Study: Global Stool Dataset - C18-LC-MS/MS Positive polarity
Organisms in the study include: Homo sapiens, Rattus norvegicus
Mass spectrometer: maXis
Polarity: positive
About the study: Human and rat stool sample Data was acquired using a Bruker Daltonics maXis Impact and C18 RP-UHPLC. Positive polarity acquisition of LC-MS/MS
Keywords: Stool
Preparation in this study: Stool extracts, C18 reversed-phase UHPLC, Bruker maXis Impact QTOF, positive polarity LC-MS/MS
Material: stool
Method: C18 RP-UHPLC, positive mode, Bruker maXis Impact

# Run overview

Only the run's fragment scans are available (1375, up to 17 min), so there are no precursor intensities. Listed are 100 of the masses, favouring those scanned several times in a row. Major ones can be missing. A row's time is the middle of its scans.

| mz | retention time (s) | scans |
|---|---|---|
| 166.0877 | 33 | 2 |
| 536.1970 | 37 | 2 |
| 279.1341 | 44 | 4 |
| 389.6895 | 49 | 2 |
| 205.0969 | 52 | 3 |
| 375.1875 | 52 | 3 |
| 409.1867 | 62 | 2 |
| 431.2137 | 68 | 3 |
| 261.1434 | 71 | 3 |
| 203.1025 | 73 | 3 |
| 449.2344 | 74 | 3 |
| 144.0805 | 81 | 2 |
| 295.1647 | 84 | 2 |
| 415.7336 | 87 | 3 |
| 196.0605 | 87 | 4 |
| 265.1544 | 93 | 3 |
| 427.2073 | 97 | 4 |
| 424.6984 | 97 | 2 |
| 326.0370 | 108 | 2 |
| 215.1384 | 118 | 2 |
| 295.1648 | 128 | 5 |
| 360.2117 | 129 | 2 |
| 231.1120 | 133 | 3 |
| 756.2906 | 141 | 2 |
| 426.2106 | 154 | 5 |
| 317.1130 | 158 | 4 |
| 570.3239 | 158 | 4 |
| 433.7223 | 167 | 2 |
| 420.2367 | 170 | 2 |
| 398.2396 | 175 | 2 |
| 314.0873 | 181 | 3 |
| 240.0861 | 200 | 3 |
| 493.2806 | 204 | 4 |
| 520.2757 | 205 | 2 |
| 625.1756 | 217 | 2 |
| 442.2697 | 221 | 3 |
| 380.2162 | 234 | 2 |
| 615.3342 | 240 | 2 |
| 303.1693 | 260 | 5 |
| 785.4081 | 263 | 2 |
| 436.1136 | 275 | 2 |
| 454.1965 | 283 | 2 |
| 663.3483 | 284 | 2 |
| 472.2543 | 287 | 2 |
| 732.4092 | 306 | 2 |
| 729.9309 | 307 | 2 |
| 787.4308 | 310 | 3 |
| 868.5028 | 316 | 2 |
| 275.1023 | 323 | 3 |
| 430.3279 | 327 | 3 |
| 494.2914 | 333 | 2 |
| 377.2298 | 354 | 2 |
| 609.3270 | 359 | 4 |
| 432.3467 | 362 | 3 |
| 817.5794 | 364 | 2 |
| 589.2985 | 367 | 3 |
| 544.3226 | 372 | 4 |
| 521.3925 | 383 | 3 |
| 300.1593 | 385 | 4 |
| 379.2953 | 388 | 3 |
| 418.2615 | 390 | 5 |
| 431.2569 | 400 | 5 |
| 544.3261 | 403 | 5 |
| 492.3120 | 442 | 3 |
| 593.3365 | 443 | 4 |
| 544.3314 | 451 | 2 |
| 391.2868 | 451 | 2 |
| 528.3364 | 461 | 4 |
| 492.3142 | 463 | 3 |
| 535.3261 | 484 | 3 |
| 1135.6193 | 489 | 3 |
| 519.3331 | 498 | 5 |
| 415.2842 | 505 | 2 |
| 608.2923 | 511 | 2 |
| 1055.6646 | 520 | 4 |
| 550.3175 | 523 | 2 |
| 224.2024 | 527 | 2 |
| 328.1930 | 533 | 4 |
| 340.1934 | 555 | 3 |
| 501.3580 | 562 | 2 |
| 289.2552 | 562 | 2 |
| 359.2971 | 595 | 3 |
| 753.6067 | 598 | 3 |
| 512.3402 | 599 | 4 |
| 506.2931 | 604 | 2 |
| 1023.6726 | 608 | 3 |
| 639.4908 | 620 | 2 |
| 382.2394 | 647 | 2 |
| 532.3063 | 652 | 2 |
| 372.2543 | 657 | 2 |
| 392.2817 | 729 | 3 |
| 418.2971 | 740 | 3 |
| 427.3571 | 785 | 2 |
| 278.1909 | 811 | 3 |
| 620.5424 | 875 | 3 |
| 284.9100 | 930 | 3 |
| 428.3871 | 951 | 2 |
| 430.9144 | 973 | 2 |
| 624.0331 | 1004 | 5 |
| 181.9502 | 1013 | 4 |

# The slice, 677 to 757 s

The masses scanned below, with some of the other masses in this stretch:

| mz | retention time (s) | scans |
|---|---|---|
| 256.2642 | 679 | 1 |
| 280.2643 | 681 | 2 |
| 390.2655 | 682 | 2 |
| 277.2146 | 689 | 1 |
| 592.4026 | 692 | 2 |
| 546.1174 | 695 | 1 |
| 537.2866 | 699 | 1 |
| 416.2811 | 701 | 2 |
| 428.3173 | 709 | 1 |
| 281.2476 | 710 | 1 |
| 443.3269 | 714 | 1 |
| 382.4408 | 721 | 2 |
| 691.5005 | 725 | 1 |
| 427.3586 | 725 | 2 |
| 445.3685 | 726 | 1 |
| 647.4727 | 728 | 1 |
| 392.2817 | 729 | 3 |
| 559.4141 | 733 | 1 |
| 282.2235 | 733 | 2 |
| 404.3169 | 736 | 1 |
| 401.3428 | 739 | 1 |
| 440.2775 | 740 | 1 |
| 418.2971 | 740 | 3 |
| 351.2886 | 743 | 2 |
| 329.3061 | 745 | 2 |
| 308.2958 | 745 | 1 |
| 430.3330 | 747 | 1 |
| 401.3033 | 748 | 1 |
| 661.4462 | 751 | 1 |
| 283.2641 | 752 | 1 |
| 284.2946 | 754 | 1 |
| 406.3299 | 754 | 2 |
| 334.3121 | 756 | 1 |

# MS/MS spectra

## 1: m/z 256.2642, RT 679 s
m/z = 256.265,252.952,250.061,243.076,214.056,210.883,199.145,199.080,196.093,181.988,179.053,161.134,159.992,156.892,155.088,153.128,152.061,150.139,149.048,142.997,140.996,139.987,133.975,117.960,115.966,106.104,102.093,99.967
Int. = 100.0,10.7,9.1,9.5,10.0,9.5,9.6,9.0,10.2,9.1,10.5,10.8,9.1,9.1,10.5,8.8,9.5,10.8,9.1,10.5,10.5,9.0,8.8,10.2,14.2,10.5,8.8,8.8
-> Tentative composition C16H34NO+. This scan alone may not settle the call. Some main peaks are unassigned, so the spectrum may be mixed.

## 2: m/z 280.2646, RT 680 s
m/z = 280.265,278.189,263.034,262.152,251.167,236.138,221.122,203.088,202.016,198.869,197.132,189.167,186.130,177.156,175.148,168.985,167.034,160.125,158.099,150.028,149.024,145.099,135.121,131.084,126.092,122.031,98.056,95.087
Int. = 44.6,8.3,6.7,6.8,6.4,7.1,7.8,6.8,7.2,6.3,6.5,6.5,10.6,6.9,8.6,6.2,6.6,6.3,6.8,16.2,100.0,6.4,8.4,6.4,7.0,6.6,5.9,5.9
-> Tentative composition C18H34NO+. This scan alone may not settle the call. Some main peaks are unassigned, so the spectrum may be mixed.

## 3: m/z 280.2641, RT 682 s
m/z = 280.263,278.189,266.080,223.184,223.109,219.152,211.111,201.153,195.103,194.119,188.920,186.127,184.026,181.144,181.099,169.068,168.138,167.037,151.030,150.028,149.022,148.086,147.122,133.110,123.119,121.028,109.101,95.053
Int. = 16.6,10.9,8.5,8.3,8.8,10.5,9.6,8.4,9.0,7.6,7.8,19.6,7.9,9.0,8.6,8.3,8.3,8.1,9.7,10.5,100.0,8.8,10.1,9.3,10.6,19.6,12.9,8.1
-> Tentative composition C18H34NO+. This scan alone may not settle the call. Some main peaks are unassigned, so the spectrum may be mixed.

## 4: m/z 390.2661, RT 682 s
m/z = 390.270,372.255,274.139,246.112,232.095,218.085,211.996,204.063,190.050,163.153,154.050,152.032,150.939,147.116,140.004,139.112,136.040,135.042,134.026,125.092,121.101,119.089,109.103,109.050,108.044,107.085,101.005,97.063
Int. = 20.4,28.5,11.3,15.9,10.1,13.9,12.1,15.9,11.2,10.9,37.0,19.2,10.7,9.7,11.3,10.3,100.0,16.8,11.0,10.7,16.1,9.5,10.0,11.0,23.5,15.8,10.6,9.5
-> Losses from the precursor: H2O to 372.255. Tentative composition C23H36NO4+.

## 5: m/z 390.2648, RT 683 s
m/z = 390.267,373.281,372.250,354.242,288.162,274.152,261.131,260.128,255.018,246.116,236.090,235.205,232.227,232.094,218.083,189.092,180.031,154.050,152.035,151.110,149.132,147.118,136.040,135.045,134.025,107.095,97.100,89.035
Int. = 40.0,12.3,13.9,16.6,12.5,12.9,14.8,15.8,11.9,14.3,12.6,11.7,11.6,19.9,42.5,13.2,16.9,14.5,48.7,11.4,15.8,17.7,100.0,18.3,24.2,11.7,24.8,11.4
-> Losses from the precursor: 2 H2O to 354.242. Tentative composition C23H36NO4+.

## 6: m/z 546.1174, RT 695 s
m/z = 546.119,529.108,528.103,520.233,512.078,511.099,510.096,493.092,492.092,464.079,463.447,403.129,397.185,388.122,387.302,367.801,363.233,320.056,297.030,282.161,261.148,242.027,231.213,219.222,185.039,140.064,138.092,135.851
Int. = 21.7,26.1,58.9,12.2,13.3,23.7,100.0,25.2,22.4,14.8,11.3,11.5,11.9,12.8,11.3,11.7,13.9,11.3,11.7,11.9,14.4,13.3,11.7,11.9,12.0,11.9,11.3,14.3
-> Losses from the precursor: H2O to 528.103, 2 H2O to 510.096. Formula candidates: C27H20N3O10+ 0.21. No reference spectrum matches.

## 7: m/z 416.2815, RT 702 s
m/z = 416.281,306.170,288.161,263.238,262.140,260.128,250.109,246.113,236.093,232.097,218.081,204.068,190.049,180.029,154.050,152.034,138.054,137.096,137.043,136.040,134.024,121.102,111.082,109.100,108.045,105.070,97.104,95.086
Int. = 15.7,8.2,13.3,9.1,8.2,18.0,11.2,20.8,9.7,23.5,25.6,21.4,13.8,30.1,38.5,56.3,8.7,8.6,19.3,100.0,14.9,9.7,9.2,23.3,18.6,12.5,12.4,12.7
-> C25H38NO4+; most likely C25H37NO4 as [M+H]+. No structure assigned.

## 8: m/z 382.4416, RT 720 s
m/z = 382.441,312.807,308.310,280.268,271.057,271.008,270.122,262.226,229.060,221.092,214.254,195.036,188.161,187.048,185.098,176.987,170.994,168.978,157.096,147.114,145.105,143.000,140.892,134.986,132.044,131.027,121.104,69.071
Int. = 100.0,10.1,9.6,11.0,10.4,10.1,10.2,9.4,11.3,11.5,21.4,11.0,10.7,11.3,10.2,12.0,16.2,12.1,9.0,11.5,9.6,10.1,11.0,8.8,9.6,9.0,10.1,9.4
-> Tentative composition C26H56N+. This scan alone may not settle the call. Some main peaks are unassigned, so the spectrum may be mixed.

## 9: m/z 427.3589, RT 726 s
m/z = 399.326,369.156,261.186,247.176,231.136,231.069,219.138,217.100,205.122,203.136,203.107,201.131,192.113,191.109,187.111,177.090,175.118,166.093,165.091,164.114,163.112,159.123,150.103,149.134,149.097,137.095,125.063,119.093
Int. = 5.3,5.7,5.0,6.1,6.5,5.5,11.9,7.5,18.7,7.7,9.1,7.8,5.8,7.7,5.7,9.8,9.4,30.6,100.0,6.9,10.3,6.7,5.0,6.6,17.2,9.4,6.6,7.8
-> The ion is C29H47O2+.
Possible structures for C29H46O2 [M+H]+ (probability):
- CC(C)=CCCC(C)=CCCC(C)CCCC1(C)CCc2c(C)c(O)c(C)c(C)c2O1: 0.48
- something else: 0.52

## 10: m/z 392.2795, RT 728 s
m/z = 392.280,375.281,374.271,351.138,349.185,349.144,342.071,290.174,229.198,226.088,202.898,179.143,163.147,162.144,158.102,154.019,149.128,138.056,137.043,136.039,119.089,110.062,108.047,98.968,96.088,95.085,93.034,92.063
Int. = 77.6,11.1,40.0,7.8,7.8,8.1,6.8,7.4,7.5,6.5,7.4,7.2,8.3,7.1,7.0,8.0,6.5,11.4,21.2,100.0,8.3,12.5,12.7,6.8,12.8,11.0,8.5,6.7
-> Losses from the precursor: H2O to 374.271. Tentative composition C23H38NO4+.

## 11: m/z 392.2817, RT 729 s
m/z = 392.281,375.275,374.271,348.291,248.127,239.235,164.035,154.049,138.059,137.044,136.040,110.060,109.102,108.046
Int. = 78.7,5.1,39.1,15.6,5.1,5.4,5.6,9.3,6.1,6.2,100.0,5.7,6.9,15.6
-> Losses from the precursor: H2O to 374.271, CO2 to 348.291. [M+H]+ of C23H37NO4; probably 5-(hexadecanoylamino)-2-hydroxybenzoic acid, CCCCCCCCCCCCCCCC(=O)Nc1ccc(O)c(C(=O)O)c1 or a near isomer.

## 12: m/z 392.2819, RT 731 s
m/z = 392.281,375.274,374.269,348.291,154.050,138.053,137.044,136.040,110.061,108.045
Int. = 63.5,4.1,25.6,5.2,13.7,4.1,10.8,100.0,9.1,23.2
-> The ion is C23H38NO4+.

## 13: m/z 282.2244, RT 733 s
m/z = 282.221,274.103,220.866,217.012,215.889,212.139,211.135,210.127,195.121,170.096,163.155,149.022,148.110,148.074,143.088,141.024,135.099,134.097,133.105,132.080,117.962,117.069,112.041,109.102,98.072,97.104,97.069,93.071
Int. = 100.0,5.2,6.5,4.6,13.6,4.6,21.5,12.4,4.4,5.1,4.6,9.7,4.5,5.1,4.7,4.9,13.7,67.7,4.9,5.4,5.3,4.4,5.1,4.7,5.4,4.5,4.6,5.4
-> Tentative composition C20H28N+.
Possible structures for C20H27N [M+H]+ (probability):
- DBDPA, CC(C)(C)c1ccc(Nc2ccc(C(C)(C)C)cc2)cc1: 0.47
- N-phenyl-4-(2,4,4-trimethylpentan-2-yl)aniline, CC(C)(C)CC(C)(C)c1ccc(Nc2ccccc2)cc1: 0.06
- something else: 0.47

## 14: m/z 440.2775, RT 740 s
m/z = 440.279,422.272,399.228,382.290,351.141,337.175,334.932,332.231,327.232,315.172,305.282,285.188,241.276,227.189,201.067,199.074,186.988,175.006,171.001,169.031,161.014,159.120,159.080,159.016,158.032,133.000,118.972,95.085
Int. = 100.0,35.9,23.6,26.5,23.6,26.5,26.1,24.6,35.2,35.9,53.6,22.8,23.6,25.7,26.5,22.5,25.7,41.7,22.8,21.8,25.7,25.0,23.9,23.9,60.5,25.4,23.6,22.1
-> Tentative composition C25H39NNaO4+. Another ion of the same compound would help confirm this.

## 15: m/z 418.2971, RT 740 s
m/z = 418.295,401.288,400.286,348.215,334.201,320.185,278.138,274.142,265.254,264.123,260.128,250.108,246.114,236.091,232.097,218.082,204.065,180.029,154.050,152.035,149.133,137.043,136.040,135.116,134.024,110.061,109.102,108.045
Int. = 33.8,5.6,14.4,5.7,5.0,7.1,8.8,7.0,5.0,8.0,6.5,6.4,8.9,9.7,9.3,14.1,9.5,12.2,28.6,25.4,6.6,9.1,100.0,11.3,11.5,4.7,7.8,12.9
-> Losses from the precursor: H2O to 400.286. Tentative composition C25H40NO4+. This scan alone may not settle the call.

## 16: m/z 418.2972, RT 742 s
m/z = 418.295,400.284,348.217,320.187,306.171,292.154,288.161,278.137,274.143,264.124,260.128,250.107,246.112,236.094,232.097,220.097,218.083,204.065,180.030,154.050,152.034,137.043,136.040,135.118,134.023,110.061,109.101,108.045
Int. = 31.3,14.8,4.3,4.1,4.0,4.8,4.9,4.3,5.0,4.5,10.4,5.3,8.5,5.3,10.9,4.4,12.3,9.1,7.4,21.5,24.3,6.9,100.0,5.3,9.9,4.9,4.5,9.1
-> Losses from the precursor: H2O to 400.284. Tentative composition C25H40NO4+. This scan alone may not settle the call.

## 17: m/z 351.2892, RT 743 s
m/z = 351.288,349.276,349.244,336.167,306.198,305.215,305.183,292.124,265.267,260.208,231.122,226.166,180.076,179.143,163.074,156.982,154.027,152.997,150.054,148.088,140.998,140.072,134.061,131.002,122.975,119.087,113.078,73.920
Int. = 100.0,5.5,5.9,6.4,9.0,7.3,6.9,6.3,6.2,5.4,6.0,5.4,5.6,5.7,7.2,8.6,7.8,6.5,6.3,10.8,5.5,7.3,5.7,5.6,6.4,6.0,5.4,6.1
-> The ion is C20H40NaO3+. Another ion of the same compound would help confirm this.

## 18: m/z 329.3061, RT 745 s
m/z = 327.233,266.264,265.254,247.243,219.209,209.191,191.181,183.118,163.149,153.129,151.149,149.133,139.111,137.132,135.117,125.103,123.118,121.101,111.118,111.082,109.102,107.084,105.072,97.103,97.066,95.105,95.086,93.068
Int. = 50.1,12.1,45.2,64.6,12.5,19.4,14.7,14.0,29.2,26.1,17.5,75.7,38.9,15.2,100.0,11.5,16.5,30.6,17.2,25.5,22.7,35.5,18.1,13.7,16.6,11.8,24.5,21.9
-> C20H41O3+; most likely C20H40O3 as [M+H]+. No structure assigned.
Possible structures for C20H40O3 [M+H]+ (probability):
- ethyl 18-hydroxyoctadecanoate, CCOC(=O)CCCCCCCCCCCCCCCCCO: 0.08
- ethyl 12-hydroxyoctadecanoate, CCCCCCC(O)CCCCCCCCCCC(=O)OCC: 0.06
- ethyl 10-hydroxyoctadecanoate, CCCCCCCCC(O)CCCCCCCCC(=O)OCC: 0.04
- something else: 0.82

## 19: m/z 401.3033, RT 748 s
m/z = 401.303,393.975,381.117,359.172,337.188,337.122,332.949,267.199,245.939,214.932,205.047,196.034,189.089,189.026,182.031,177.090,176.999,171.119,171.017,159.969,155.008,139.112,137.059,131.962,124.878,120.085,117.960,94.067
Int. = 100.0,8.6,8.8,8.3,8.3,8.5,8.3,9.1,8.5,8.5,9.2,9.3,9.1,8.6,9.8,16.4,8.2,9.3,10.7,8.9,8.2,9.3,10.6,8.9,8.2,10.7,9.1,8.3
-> Tentative composition C24H42NaO3+. Another ion of the same compound would help confirm this.

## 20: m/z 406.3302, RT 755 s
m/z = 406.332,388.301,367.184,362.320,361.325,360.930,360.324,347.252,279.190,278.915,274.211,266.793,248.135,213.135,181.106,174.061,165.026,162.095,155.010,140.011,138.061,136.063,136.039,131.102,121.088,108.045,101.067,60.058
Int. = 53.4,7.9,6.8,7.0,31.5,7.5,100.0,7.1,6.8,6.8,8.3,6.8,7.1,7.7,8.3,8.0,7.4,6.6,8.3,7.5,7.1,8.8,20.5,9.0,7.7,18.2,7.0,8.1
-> Losses from the precursor: CH2O2 to 360.324. Tentative composition C25H44NO3+. This scan alone may not settle the call.

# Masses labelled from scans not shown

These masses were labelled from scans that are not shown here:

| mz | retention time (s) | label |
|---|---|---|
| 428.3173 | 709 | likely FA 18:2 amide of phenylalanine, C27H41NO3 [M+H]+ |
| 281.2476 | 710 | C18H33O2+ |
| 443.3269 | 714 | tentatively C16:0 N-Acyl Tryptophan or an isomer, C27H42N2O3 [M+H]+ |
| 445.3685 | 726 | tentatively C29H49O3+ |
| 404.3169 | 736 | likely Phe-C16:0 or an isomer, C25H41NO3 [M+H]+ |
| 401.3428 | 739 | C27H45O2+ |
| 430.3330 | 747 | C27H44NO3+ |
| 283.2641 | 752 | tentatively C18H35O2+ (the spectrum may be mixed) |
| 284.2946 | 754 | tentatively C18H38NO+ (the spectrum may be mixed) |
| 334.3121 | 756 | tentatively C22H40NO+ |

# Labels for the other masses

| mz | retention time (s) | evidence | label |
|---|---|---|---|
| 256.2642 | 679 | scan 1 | tentatively C16H34NO+ (the spectrum may be mixed) |
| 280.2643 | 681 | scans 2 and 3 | tentatively C18H34NO+ (the spectrum may be mixed) |
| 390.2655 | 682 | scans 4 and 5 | tentatively C23H36NO4+ |
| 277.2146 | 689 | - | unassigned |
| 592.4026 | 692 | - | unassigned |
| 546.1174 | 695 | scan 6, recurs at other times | unassigned (perhaps background, or a peak's tail) |
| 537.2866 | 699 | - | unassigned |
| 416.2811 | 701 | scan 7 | probably C25H37NO4 [M+H]+ |
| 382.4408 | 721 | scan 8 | tentatively C26H56N+ (the spectrum may be mixed) |
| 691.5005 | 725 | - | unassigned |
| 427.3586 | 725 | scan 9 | C29H47O2+ |
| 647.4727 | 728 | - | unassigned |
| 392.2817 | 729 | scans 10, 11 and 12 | likely 5-(hexadecanoylamino)-2-hydroxybenzoic acid or an isomer, C23H37NO4 [M+H]+ |
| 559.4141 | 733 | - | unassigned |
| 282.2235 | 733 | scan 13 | tentatively C20H28N+ |
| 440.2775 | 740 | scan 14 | tentatively C25H39NNaO4+ |
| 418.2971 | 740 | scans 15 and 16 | tentatively C25H40NO4+ |
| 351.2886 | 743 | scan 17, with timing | probably [M+Na]+ of the molecule that gives 329.3061 (C20H40O3) |
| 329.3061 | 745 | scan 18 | probably C20H40O3 [M+H]+ |
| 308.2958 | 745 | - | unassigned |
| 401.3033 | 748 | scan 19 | tentatively C24H42NaO3+ |
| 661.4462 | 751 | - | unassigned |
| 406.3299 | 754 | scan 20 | tentatively C25H44NO3+ |

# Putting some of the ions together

- At 745 s, 2 masses probably come from one molecule, C20H40O3: 329.3061 [M+H]+ and 351.2886 [M+Na]+.